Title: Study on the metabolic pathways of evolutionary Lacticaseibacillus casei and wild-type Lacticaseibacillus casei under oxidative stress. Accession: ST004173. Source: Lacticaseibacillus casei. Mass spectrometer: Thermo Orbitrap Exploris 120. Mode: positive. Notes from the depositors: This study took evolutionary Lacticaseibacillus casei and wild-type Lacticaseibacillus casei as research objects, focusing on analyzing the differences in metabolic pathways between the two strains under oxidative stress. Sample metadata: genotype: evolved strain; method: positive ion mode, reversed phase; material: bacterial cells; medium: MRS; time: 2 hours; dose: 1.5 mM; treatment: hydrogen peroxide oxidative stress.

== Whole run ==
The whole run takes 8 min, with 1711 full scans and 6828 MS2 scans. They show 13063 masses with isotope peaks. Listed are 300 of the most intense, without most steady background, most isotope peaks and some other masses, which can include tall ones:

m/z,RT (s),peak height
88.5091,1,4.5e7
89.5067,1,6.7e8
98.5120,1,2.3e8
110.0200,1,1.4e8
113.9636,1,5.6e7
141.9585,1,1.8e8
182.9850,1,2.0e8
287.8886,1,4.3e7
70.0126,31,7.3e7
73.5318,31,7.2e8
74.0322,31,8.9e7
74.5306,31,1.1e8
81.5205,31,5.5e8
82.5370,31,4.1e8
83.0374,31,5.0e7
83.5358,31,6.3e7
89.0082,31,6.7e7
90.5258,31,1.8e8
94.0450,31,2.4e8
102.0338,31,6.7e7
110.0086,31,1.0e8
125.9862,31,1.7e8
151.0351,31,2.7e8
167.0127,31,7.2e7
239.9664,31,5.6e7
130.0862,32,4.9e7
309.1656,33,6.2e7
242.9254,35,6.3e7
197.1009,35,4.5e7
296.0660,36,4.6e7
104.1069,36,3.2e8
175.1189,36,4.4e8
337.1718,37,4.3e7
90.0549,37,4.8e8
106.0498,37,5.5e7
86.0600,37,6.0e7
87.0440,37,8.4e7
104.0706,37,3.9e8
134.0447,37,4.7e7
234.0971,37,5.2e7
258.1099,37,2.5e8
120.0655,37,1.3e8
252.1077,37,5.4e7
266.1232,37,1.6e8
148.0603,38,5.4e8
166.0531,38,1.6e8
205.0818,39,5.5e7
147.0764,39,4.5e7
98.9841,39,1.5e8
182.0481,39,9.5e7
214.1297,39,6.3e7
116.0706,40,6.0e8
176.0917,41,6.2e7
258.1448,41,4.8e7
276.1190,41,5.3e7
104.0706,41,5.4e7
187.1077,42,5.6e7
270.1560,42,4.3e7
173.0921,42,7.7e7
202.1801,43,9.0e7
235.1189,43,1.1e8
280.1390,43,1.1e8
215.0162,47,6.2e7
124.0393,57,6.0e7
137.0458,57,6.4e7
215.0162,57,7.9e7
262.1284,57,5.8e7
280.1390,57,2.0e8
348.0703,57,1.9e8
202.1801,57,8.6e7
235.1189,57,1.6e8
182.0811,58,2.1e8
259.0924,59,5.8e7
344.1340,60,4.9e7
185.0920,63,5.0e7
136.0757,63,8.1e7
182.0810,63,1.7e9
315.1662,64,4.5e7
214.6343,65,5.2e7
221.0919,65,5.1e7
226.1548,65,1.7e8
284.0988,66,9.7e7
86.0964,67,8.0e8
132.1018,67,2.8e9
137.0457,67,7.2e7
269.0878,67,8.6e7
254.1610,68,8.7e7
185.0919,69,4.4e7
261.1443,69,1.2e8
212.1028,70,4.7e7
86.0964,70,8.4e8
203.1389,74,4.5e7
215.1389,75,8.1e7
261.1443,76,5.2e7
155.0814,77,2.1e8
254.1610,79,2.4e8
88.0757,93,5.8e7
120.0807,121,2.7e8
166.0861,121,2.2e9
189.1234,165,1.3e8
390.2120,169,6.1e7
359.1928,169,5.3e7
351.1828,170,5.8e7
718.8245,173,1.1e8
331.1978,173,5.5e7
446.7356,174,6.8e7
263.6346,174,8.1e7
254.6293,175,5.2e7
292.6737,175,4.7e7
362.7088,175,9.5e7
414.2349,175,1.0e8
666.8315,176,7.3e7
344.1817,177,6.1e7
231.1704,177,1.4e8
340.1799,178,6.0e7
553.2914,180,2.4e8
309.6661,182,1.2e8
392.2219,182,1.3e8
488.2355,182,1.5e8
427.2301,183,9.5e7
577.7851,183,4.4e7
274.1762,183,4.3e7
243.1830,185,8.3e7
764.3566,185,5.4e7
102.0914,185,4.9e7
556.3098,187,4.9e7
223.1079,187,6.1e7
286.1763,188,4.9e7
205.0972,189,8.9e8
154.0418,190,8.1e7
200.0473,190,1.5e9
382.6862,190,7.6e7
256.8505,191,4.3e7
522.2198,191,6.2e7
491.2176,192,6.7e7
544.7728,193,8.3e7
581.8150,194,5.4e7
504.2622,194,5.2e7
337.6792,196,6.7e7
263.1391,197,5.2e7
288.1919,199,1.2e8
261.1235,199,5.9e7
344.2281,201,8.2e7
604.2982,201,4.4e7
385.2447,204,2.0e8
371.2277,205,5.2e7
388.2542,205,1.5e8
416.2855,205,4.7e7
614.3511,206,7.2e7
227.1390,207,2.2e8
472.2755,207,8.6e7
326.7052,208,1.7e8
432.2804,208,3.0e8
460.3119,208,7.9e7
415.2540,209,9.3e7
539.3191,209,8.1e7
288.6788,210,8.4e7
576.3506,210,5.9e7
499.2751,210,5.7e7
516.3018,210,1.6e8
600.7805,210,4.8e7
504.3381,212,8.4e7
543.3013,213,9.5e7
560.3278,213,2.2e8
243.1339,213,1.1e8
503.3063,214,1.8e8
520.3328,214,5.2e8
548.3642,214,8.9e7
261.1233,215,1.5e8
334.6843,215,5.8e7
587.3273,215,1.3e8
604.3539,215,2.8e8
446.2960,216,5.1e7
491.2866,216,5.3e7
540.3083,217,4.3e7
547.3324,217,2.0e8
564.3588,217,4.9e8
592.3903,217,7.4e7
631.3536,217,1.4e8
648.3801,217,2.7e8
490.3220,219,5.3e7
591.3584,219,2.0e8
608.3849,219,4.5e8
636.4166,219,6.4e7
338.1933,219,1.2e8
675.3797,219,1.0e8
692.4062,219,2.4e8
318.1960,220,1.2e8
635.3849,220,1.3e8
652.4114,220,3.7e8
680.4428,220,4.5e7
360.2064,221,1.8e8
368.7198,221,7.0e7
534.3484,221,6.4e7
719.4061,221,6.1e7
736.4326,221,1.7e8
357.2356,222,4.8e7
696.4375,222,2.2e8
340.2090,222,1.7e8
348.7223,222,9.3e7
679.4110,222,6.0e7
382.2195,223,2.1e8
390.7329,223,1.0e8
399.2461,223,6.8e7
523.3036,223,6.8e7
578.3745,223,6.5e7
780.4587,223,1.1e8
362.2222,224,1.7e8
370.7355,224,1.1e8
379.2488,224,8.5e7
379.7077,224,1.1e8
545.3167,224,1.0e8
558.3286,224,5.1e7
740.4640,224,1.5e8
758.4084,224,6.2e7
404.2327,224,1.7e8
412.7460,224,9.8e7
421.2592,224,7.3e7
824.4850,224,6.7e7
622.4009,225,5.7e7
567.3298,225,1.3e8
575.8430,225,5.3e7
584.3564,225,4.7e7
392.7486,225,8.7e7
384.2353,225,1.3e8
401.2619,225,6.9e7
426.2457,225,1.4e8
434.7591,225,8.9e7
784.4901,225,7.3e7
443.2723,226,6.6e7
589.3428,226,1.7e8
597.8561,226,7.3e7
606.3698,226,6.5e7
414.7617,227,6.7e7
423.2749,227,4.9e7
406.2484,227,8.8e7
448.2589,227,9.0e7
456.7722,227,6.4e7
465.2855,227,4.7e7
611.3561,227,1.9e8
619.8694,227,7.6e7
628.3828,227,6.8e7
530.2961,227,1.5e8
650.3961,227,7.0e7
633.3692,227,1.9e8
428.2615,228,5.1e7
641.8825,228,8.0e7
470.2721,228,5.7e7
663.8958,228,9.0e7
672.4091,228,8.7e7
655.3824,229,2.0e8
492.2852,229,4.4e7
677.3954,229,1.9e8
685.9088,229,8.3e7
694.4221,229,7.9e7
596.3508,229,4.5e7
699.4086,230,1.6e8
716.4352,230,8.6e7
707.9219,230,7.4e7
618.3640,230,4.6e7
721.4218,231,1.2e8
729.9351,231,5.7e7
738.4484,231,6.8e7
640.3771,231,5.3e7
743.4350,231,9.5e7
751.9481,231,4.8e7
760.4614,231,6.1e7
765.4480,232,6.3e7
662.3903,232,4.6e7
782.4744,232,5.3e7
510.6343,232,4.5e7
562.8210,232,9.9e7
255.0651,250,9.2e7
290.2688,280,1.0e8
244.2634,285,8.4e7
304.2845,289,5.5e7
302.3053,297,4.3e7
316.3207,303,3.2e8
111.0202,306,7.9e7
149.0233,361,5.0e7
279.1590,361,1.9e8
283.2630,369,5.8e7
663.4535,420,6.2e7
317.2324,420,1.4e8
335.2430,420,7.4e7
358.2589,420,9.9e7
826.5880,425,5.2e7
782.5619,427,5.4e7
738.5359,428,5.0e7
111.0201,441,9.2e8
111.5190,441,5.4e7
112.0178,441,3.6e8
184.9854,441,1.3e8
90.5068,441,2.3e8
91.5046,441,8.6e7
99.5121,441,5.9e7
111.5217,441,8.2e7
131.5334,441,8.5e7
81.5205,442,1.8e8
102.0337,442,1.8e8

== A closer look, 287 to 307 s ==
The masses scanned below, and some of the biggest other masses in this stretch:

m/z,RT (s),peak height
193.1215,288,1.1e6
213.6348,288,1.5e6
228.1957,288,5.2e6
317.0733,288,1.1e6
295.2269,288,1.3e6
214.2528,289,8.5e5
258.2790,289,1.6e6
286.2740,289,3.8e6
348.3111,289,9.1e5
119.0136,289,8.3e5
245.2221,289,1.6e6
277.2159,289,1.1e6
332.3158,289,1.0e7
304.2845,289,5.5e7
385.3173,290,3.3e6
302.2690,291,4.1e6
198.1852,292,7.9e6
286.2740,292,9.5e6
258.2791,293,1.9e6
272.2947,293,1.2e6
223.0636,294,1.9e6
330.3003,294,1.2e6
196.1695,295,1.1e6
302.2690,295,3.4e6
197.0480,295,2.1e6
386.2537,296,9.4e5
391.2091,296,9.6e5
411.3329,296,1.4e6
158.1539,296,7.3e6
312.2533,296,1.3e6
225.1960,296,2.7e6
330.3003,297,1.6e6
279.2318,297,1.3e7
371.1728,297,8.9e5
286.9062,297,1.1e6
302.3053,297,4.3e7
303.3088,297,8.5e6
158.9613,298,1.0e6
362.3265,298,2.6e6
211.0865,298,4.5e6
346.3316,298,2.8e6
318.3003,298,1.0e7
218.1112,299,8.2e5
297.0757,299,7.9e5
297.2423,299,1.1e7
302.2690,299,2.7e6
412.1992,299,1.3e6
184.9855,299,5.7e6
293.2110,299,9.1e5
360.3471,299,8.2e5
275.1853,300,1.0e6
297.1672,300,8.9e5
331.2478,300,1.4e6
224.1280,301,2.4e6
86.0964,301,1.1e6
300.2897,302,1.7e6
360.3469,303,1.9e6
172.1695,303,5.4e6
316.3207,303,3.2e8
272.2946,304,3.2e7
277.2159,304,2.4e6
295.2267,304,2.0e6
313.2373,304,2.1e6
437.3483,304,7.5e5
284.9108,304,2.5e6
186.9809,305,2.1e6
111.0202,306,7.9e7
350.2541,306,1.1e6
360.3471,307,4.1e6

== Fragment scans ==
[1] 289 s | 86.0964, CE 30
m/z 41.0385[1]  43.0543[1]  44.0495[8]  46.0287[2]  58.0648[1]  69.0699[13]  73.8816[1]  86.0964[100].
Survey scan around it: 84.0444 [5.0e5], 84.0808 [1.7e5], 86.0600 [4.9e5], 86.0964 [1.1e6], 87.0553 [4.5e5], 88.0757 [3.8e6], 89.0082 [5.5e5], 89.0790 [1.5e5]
Ion formula C5H12N+; adduct and structure open. Confidence 1.00.
Peak formulas, by exact mass:
- 41.0385 = C3H5+
- 43.0543 = C3H7+
- 44.0495 = C2H6N+
- 58.0648 = C3H8N+
- 69.0699 = C5H9+
- 86.0964 = C5H12N+ (precursor)

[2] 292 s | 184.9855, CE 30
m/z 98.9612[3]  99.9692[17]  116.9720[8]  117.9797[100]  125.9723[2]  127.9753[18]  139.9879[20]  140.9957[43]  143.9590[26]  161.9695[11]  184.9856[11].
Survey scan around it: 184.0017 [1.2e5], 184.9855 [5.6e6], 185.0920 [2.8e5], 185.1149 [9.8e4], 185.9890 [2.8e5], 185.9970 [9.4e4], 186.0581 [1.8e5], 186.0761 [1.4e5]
Reads as inorganic or metal-containing ion. Confidence 0.80.

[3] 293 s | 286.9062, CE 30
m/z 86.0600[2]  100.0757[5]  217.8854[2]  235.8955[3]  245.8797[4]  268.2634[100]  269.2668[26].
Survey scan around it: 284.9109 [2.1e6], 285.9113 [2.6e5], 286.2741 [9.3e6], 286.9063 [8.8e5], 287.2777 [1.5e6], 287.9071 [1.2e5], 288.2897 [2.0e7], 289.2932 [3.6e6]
Reads as inorganic or metal-containing ion. This scan alone may not settle the call. Confidence 0.78. The spectrum may be mixed.

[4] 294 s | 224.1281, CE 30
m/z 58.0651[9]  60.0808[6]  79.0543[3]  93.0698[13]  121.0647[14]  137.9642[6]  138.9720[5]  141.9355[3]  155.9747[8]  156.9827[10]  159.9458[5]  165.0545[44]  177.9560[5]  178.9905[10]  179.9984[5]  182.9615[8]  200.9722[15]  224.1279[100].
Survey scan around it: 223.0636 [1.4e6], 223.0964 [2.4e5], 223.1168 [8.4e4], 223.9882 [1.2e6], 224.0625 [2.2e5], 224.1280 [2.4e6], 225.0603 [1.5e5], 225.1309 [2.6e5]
Ion formula C12H18NO3+; adduct and structure open. This scan alone may not settle the call. Confidence 0.98.
Peak formulas, by exact mass:
- 58.0651 = C3H8N+
- 60.0808 = C3H10N+
- 79.0543 = C6H7+
- 93.0698 = C7H9+
- 121.0647 = C8H9O+
- 165.0545 = C9H9O3+
- 224.1279 = C12H18NO3+ (precursor)

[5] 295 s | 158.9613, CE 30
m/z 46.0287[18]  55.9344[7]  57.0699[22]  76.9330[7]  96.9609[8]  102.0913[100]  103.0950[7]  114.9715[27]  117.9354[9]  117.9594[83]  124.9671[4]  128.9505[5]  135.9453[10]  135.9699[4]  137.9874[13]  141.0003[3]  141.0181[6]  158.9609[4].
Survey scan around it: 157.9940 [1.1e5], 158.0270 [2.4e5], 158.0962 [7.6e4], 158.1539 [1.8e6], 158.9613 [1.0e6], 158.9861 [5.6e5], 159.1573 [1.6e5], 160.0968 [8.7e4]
Reads as salt cluster ion. This scan alone may not settle the call. Confidence 0.91.

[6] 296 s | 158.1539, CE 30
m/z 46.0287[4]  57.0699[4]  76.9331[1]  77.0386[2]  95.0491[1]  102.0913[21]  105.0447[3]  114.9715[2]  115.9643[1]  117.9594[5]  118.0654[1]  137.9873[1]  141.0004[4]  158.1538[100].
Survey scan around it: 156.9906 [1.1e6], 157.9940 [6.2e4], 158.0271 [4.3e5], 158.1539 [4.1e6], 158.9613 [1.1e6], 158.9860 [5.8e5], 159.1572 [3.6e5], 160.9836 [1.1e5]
Best ion formula, uncertain: C9H20NO+. This scan alone may not settle the call. Confidence 0.86.
Peak formulas, by exact mass:
- 46.0287 = CH4NO+
- 57.0699 = C4H9+
- 102.0913 = C5H12NO+
- 158.1538 = C9H20NO+ (precursor)

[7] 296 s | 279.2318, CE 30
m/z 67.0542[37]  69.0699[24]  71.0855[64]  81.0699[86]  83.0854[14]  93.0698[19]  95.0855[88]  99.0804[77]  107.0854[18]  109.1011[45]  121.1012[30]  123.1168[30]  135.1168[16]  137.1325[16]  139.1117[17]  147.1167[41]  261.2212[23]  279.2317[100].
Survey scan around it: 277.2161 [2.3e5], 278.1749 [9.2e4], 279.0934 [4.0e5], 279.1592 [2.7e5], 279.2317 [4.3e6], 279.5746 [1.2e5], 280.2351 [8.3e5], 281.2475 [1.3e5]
Ion formula C18H31O2+; adduct and structure open. Confidence 1.00. Likely class: Fatty Acyls.
Peak formulas, by exact mass:
- 67.0542 = C5H7+
- 69.0699 = C5H9+
- 71.0855 = C5H11+
- 81.0699 = C6H9+
- 83.0854 = C6H11+
- 93.0698 = C7H9+
- 95.0855 = C7H11+
- 99.0804 = C6H11O+
- 107.0854 = C8H11+
- 109.1011 = C8H13+
- 121.1012 = C9H13+
- 123.1168 = C9H15+
- 135.1168 = C10H15+
- 137.1325 = C10H17+
- 139.1117 = C9H15O+
- 147.1167 = C11H15+
- 261.2212 = C18H29O+
- 279.2317 = C18H31O2+ (precursor)

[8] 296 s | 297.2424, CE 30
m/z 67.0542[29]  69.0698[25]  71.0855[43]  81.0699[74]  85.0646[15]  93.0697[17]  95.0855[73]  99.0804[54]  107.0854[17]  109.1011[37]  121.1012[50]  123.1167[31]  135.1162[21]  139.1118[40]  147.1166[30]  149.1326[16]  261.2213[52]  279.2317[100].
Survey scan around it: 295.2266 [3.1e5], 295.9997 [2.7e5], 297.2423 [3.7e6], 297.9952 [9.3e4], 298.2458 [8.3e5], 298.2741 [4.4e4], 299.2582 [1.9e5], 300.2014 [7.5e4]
Ion formula C18H33O3+; adduct and structure open. Confidence 1.00.
Peak formulas, by exact mass:
- 67.0542 = C5H7+
- 69.0698 = C5H9+
- 71.0855 = C5H11+
- 81.0699 = C6H9+
- 85.0646 = C5H9O+
- 93.0697 = C7H9+
- 95.0855 = C7H11+
- 99.0804 = C6H11O+
- 107.0854 = C8H11+
- 109.1011 = C8H13+
- 121.1012 = C9H13+
- 123.1167 = C9H15+
- 135.1162 = C10H15+
- 139.1118 = C9H15O+
- 147.1166 = C11H15+
- 149.1326 = C11H17+
- 261.2213 = C18H29O+
- 279.2317 = C18H31O2+

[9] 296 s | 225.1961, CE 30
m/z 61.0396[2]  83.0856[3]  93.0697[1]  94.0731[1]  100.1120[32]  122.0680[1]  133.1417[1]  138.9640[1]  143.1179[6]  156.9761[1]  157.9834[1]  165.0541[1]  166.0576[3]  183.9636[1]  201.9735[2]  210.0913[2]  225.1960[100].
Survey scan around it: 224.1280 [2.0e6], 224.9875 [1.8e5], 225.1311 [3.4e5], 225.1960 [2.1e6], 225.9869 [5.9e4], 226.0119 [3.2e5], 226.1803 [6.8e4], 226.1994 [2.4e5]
C13H24N2O, seen as [M+H]+; assigned to Dicyclohexylurea, O=C(NC1CCCCC1)NC1CCCCC1. Confidence 0.94.
Peak formulas, by exact mass:
- 83.0856 = C6H11+ from *C1CCCCC1
- 93.0697 = C7H9+
- 100.1120 = C6H14N+ from *NC1CCCCC1
- 143.1179 = C7H15N2O+ from *NC(=O)NC1CCCCC1
- 225.1960 = C13H25N2O+ (precursor)
Possible structures for C13H24N2O [M+H]+ (probability):
- 94% Dicyclohexylurea, O=C(NC1CCCCC1)NC1CCCCC1
- 6% not listed

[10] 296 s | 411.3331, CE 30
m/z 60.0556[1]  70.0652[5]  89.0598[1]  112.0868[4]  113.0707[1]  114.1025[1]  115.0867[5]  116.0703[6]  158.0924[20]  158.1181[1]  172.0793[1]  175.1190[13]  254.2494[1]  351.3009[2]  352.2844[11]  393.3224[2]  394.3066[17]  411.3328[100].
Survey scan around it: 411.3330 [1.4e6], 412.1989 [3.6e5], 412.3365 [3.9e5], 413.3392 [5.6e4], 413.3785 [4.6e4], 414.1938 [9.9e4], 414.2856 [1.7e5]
Tentatively the lipid FA 16:1 amide of arginine (C22H42N4O3, [M+H]+). Confidence 0.65.
Peak formulas, by exact mass:
- 70.0652 = C4H8N+
- 112.0868 = C5H10N3+
- 113.0707 = C5H9N2O+
- 114.1025 = C5H12N3+
- 115.0867 = C5H11N2O+
- 116.0703 = C5H10NO2+
- 158.0924 = C6H12N3O2+
- 175.1190 = C6H15N4O2+
- 351.3009 = C21H39N2O2+
- 352.2844 = C21H38NO3+
- 393.3224 = C22H41N4O2+
- 394.3066 = C22H40N3O3+
- 411.3328 = C22H43N4O3+ (precursor)

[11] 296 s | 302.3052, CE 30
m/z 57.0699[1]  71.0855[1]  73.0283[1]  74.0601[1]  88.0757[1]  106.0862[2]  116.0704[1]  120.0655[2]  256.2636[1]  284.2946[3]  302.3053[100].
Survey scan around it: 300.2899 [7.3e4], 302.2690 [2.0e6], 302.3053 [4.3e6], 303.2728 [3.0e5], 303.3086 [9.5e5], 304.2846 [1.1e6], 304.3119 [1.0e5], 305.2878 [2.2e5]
Ion formula C18H40NO2+; adduct and structure open. Confidence 1.00.
Peak formulas, by exact mass:
- 57.0699 = C4H9+
- 71.0855 = C5H11+
- 73.0283 = C3H5O2+
- 256.2636 = C16H34NO+
- 284.2946 = C18H38NO+
- 302.3053 = C18H40NO2+ (precursor)

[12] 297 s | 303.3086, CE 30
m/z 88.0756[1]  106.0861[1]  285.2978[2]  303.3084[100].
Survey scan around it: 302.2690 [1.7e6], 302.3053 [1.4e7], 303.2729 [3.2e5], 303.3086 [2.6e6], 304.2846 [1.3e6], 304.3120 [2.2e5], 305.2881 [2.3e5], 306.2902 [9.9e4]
Ion formula C18H40NO2+; adduct and structure open. What was isolated is the M+1 isotope of that ion. Confidence 0.98.

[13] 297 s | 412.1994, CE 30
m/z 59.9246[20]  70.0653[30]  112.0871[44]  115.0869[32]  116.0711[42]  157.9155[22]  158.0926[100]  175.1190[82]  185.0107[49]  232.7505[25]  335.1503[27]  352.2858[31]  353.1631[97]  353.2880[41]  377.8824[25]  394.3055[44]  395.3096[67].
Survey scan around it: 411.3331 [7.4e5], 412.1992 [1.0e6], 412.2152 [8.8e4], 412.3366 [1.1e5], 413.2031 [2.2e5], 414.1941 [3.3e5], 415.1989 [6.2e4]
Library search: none. No confident formula. By mass alone: 158.0926 C6H12N3O2+, 115.0869 C5H11N2O+, 112.0871 C5H10N3+, 70.0653 C4H8N+. Possible markers: 70.0653 (proline immonium).

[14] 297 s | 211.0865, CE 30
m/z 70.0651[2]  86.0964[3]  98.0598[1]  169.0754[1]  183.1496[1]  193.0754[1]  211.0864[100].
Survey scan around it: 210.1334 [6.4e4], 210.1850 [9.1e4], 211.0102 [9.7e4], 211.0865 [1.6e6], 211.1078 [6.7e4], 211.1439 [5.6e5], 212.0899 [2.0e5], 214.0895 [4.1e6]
Ion formula C13H11N2O+; adduct and structure open.

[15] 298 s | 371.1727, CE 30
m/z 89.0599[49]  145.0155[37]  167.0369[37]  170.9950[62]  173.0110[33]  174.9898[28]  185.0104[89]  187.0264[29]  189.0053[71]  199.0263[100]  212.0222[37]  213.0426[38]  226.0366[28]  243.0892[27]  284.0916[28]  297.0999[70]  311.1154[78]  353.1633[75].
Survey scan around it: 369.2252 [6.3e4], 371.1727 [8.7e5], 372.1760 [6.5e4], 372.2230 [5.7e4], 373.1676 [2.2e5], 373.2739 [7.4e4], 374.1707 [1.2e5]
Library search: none. No confident formula. By mass alone: 89.0599 C4H9O2+. Possible markers: 89.0599 (polyethylene glycol unit).

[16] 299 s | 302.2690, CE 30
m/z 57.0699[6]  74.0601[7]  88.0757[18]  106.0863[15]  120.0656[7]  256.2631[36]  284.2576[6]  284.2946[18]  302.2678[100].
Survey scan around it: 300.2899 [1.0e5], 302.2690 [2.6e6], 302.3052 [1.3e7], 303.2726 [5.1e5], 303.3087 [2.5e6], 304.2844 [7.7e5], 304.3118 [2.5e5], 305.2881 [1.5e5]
Ion C17H36NO3+, likely [M+H]+ of C17H35NO3; structure open. Confidence 0.87. Likely class: Carboxylic acids and derivatives. This scan alone may not settle the call. The spectrum may be mixed.
Peak formulas, by exact mass:
- 57.0699 = C4H9+
- 74.0601 = C3H8NO+
- 88.0757 = C4H10NO+
- 106.0863 = C4H12NO2+
- 120.0656 = C4H10NO3+
- 256.2631 = C16H34NO+
- 284.2576 = C17H34NO2+
- 302.2678 = C17H36NO3+ (precursor)

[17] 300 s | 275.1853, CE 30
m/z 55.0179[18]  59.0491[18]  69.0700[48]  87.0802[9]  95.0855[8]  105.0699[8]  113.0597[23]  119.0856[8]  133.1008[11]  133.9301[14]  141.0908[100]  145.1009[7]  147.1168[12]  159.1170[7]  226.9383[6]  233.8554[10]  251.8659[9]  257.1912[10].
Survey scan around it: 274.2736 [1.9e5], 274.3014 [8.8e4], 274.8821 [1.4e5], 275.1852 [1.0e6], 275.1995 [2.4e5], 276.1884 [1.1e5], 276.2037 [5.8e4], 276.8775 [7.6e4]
Ion C14H27O5+, likely [M+H]+ of C14H26O5; structure open. Confidence 0.84.
Peak formulas, by exact mass:
- 55.0179 = C3H3O+
- 59.0491 = C3H7O+
- 69.0700 = C5H9+
- 87.0802 = C5H11O+
- 95.0855 = C7H11+
- 105.0699 = C8H9+
- 113.0597 = C6H9O2+
- 119.0856 = C9H11+
- 133.1008 = C10H13+
- 141.0908 = C8H13O2+
- 145.1009 = C11H13+
- 147.1168 = C11H15+
- 159.1170 = C12H15+

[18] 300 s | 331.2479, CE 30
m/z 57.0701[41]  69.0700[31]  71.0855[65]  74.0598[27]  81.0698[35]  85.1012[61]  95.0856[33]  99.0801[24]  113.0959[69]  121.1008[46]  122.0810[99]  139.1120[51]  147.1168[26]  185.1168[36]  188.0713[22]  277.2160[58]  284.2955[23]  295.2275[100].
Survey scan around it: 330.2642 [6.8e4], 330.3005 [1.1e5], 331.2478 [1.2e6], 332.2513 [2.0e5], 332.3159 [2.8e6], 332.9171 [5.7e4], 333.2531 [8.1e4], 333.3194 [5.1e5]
Ion C18H35O5+, likely [M+H]+ of C18H34O5; structure open. Confidence 0.92.
Peak formulas, by exact mass:
- 57.0701 = C4H9+
- 69.0700 = C5H9+
- 71.0855 = C5H11+
- 81.0698 = C6H9+
- 85.1012 = C6H13+
- 95.0856 = C7H11+
- 99.0801 = C6H11O+
- 113.0959 = C7H13O+
- 121.1008 = C9H13+
- 139.1120 = C9H15O+
- 147.1168 = C11H15+
- 185.1168 = C10H17O3+
- 277.2160 = C18H29O2+
- 295.2275 = C18H31O3+

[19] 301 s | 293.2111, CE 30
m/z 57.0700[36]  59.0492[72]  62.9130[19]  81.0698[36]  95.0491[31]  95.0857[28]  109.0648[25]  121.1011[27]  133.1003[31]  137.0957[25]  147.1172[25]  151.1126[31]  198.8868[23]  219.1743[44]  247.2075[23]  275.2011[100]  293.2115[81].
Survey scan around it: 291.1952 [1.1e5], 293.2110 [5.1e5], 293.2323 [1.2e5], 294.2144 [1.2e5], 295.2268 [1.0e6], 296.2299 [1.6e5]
Ion formula C18H29O3+; adduct and structure open. Confidence 0.96.
Peak formulas, by exact mass:
- 57.0700 = C4H9+
- 59.0492 = C3H7O+
- 81.0698 = C6H9+
- 95.0491 = C6H7O+
- 95.0857 = C7H11+
- 109.0648 = C7H9O+
- 121.1011 = C9H13+
- 133.1003 = C10H13+
- 137.0957 = C9H13O+
- 147.1172 = C11H15+
- 151.1126 = C10H15O+
- 219.1743 = C15H23O+
- 275.2011 = C18H27O2+
- 293.2115 = C18H29O3+ (precursor)

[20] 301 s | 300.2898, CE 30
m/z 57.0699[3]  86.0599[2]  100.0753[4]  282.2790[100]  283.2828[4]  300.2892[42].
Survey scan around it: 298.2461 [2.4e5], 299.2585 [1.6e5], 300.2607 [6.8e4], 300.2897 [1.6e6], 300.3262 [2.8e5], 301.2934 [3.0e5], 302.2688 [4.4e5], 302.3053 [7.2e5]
Tentatively the lipid SPB 18:1;O2 (C18H37NO2, [M+H]+). Confidence 0.58.
Peak formulas, by exact mass:
- 282.2790 = C18H36NO+
- 300.2892 = C18H38NO2+ (precursor)

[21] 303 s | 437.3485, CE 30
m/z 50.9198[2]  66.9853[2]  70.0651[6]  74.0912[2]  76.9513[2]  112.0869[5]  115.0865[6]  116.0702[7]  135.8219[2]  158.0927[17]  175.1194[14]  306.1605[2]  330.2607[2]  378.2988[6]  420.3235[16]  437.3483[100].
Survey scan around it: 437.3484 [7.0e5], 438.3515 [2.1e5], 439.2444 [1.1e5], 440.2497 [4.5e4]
Ion C24H45N4O3+, likely [M+H]+ of C24H44N4O3; structure open. Confidence 0.94.
Peak formulas, by exact mass:
- 70.0651 = C4H8N+
- 112.0869 = C5H10N3+
- 115.0865 = C5H11N2O+
- 116.0702 = C5H10NO2+
- 158.0927 = C6H12N3O2+
- 175.1194 = C6H15N4O2+
- 378.2988 = C21H38N4O2+•
- 437.3483 = C24H45N4O3+ (precursor)

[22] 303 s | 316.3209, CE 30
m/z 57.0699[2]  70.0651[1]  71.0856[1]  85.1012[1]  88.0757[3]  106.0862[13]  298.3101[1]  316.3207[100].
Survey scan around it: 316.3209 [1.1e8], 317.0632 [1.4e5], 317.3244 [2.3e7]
Ion formula C19H42NO2+; adduct and structure open. Confidence 1.00.
Peak formulas, by exact mass:
- 57.0699 = C4H9+
- 71.0856 = C5H11+
- 85.1012 = C6H13+
- 298.3101 = C19H40NO+
- 316.3207 = C19H42NO2+ (precursor)

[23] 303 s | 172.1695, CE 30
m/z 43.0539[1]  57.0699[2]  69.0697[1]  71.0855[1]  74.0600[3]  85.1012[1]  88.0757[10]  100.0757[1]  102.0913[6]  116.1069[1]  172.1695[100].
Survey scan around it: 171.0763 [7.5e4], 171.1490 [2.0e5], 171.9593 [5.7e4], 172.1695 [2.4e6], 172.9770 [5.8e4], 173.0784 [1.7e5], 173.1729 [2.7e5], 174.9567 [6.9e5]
[M+H]+ of C10H21NO, probably Decanamide, CCCCCCCCCC(N)=O. Confidence 0.74. Likely class: Fatty Acyls.
Peak formulas, by exact mass:
- 43.0539 = C3H7+
- 57.0699 = C4H9+ from *CCCC
- 69.0697 = C5H9+
- 71.0855 = C5H11+ from *CCCCC
- 74.0600 = C3H8NO+
- 85.1012 = C6H13+ from *CCCCCC
- 88.0757 = C4H10NO+ from *CCCC(N)=O
- 100.0757 = C5H10NO+ from *CCCCC(N)=O
- 102.0913 = C5H12NO+ from *CCCCC(N)=O
- 116.1069 = C6H14NO+ from *CCCCCC(N)=O
- 172.1695 = C10H22NO+ (precursor)
Possible structures for C10H21NO [M+H]+ (probability):
- 74% Decanamide, CCCCCCCCCC(N)=O
- 26% not listed

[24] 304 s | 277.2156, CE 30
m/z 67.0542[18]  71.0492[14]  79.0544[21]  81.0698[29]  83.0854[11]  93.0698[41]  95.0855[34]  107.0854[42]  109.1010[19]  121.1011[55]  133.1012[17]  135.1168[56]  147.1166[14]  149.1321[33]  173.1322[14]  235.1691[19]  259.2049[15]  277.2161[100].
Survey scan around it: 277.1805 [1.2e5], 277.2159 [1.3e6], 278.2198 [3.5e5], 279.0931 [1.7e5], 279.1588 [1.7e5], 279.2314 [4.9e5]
Ion formula C18H29O2+; adduct and structure open. Confidence 1.00.
Peak formulas, by exact mass:
- 67.0542 = C5H7+
- 71.0492 = C4H7O+
- 79.0544 = C6H7+
- 81.0698 = C6H9+
- 83.0854 = C6H11+
- 93.0698 = C7H9+
- 95.0855 = C7H11+
- 107.0854 = C8H11+
- 109.1010 = C8H13+
- 121.1011 = C9H13+
- 133.1012 = C10H13+
- 135.1168 = C10H15+
- 147.1166 = C11H15+
- 149.1321 = C11H17+
- 173.1322 = C13H17+
- 235.1691 = C15H23O2+
- 259.2049 = C18H27O+
- 277.2161 = C18H29O2+ (precursor)

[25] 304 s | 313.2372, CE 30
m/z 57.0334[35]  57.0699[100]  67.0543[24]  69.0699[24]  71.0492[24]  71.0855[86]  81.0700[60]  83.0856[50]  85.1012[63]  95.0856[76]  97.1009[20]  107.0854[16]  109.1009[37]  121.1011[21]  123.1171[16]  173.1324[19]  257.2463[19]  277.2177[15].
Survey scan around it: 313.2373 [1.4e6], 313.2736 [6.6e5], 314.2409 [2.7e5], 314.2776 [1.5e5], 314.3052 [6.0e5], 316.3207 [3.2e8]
Ion formula C18H33O4+; adduct and structure open. Confidence 0.95.
Peak formulas, by exact mass:
- 57.0334 = C3H5O+
- 57.0699 = C4H9+
- 67.0543 = C5H7+
- 69.0699 = C5H9+
- 71.0492 = C4H7O+
- 71.0855 = C5H11+
- 81.0700 = C6H9+
- 83.0856 = C6H11+
- 85.1012 = C6H13+
- 95.0856 = C7H11+
- 97.1009 = C7H13+
- 107.0854 = C8H11+
- 109.1009 = C8H13+
- 121.1011 = C9H13+
- 123.1171 = C9H15+

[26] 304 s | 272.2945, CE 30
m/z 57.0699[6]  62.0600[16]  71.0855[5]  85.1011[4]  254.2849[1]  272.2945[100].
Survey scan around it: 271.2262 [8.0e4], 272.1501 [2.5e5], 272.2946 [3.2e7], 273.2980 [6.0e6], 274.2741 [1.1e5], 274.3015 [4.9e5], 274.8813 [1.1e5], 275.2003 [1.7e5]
Ion C17H38NO+, likely [M+H]+ of C17H37NO; structure open. Confidence 0.99.
Peak formulas, by exact mass:
- 57.0699 = C4H9+
- 62.0600 = C2H8NO+
- 71.0855 = C5H11+
- 85.1011 = C6H13+
- 272.2945 = C17H38NO+ (precursor)
Possible structures for C17H37NO [M+H]+ (probability):
- 12% CCCCCCCCCCCCCC(C)NCCO (in silico)
- 10% 2-pentadecoxyethanamine, CCCCCCCCCCCCCCCOCCN
- 78% not listed

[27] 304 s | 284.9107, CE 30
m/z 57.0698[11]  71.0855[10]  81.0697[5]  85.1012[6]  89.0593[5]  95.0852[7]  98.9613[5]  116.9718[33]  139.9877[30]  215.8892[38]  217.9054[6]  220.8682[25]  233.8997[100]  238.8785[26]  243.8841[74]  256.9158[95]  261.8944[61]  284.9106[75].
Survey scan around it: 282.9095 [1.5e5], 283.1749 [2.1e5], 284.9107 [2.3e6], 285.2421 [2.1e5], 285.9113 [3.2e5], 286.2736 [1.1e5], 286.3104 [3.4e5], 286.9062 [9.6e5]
Reads as inorganic or metal-containing ion. Confidence 0.80.

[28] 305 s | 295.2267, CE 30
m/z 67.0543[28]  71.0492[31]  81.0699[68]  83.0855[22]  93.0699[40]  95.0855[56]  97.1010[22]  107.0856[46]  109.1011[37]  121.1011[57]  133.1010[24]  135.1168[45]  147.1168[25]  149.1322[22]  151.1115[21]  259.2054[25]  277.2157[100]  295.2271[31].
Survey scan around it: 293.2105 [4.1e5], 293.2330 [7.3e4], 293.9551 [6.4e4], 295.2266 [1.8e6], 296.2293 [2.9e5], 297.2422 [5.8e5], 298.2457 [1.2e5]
Ion formula C18H31O3+; adduct and structure open. Confidence 1.00.
Peak formulas, by exact mass:
- 67.0543 = C5H7+
- 71.0492 = C4H7O+
- 81.0699 = C6H9+
- 83.0855 = C6H11+
- 93.0699 = C7H9+
- 95.0855 = C7H11+
- 97.1010 = C7H13+
- 107.0856 = C8H11+
- 109.1011 = C8H13+
- 121.1011 = C9H13+
- 133.1010 = C10H13+
- 135.1168 = C10H15+
- 147.1168 = C11H15+
- 149.1322 = C11H17+
- 151.1115 = C10H15O+
- 259.2054 = C18H27O+
- 277.2157 = C18H29O2+
- 295.2271 = C18H31O3+ (precursor)

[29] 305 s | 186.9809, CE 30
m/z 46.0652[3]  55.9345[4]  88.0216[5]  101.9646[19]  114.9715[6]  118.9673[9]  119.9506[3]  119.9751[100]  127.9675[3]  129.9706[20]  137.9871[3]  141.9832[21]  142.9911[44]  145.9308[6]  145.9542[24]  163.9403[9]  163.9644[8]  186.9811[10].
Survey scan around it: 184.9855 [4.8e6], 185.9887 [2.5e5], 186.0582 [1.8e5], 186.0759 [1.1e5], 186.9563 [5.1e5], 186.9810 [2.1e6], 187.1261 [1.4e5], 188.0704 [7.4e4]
Reads as inorganic or metal-containing ion. Confidence 0.80.

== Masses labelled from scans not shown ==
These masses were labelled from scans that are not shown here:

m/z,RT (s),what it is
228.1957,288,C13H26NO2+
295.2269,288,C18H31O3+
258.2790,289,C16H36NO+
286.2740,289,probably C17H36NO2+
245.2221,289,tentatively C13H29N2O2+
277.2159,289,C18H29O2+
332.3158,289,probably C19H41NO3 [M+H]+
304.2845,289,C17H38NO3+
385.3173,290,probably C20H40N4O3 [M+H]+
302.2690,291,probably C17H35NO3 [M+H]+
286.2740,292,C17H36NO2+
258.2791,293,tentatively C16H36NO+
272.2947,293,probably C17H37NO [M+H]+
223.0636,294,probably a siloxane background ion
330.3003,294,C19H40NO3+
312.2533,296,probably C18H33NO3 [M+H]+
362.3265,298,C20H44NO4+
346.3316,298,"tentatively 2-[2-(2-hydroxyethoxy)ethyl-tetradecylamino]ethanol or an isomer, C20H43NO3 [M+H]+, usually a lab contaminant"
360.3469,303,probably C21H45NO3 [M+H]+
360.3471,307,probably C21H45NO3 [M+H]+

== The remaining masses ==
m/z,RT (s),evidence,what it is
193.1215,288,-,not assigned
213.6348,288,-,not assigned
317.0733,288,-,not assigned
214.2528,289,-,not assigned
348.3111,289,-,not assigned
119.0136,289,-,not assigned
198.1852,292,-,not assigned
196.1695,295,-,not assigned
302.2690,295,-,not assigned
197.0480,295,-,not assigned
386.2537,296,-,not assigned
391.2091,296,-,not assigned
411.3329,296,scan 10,"tentatively FA 16:1 amide of arginine, C22H42N4O3 [M+H]+"
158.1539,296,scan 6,tentatively C9H20NO+
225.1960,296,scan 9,"Dicyclohexylurea, C13H24N2O [M+H]+, usually a lab contaminant"
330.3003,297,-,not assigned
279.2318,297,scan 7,C18H31O2+
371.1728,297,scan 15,not assigned
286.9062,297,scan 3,probably an inorganic or metal-containing ion
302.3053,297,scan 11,C18H40NO2+
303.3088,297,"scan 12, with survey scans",probably an isotope peak of 302.3053
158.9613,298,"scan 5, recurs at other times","probably a salt cluster ion (perhaps background, or a peak's tail)"
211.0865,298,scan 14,probably C13H11N2O+
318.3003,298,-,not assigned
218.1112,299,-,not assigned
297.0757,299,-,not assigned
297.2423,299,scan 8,C18H33O3+
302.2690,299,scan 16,probably C17H35NO3 [M+H]+ (the spectrum may be mixed)
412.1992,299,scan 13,not assigned
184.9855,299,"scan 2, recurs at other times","probably an inorganic or metal-containing ion (perhaps background, or a peak's tail)"
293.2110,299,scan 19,C18H29O3+
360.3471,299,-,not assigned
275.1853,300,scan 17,probably C14H26O5 [M+H]+
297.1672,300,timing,probably [M+Na]+ of the molecule that gives 275.1853 (C14H26O5)
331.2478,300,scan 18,probably C18H34O5 [M+H]+
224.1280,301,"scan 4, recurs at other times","probably C12H18NO3+ (perhaps background, or a peak's tail)"
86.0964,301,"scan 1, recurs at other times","C5H12N+ (perhaps background, or a peak's tail)"
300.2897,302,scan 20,"tentatively SPB 18:1;O2, C18H37NO2 [M+H]+"
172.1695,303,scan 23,"likely Decanamide, C10H21NO [M+H]+"
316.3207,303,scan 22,C19H42NO2+
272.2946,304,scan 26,probably C17H37NO [M+H]+
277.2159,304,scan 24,C18H29O2+
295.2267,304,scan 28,C18H31O3+
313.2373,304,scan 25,C18H33O4+
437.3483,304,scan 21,probably C24H44N4O3 [M+H]+
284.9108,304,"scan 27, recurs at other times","probably an inorganic or metal-containing ion (perhaps background, or a peak's tail)"
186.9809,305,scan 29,probably an inorganic or metal-containing ion
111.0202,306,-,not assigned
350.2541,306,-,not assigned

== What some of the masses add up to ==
- At 300 s, 2 masses probably come from one molecule, C14H26O5: 275.1853 [M+H]+ and 297.1672 [M+Na]+.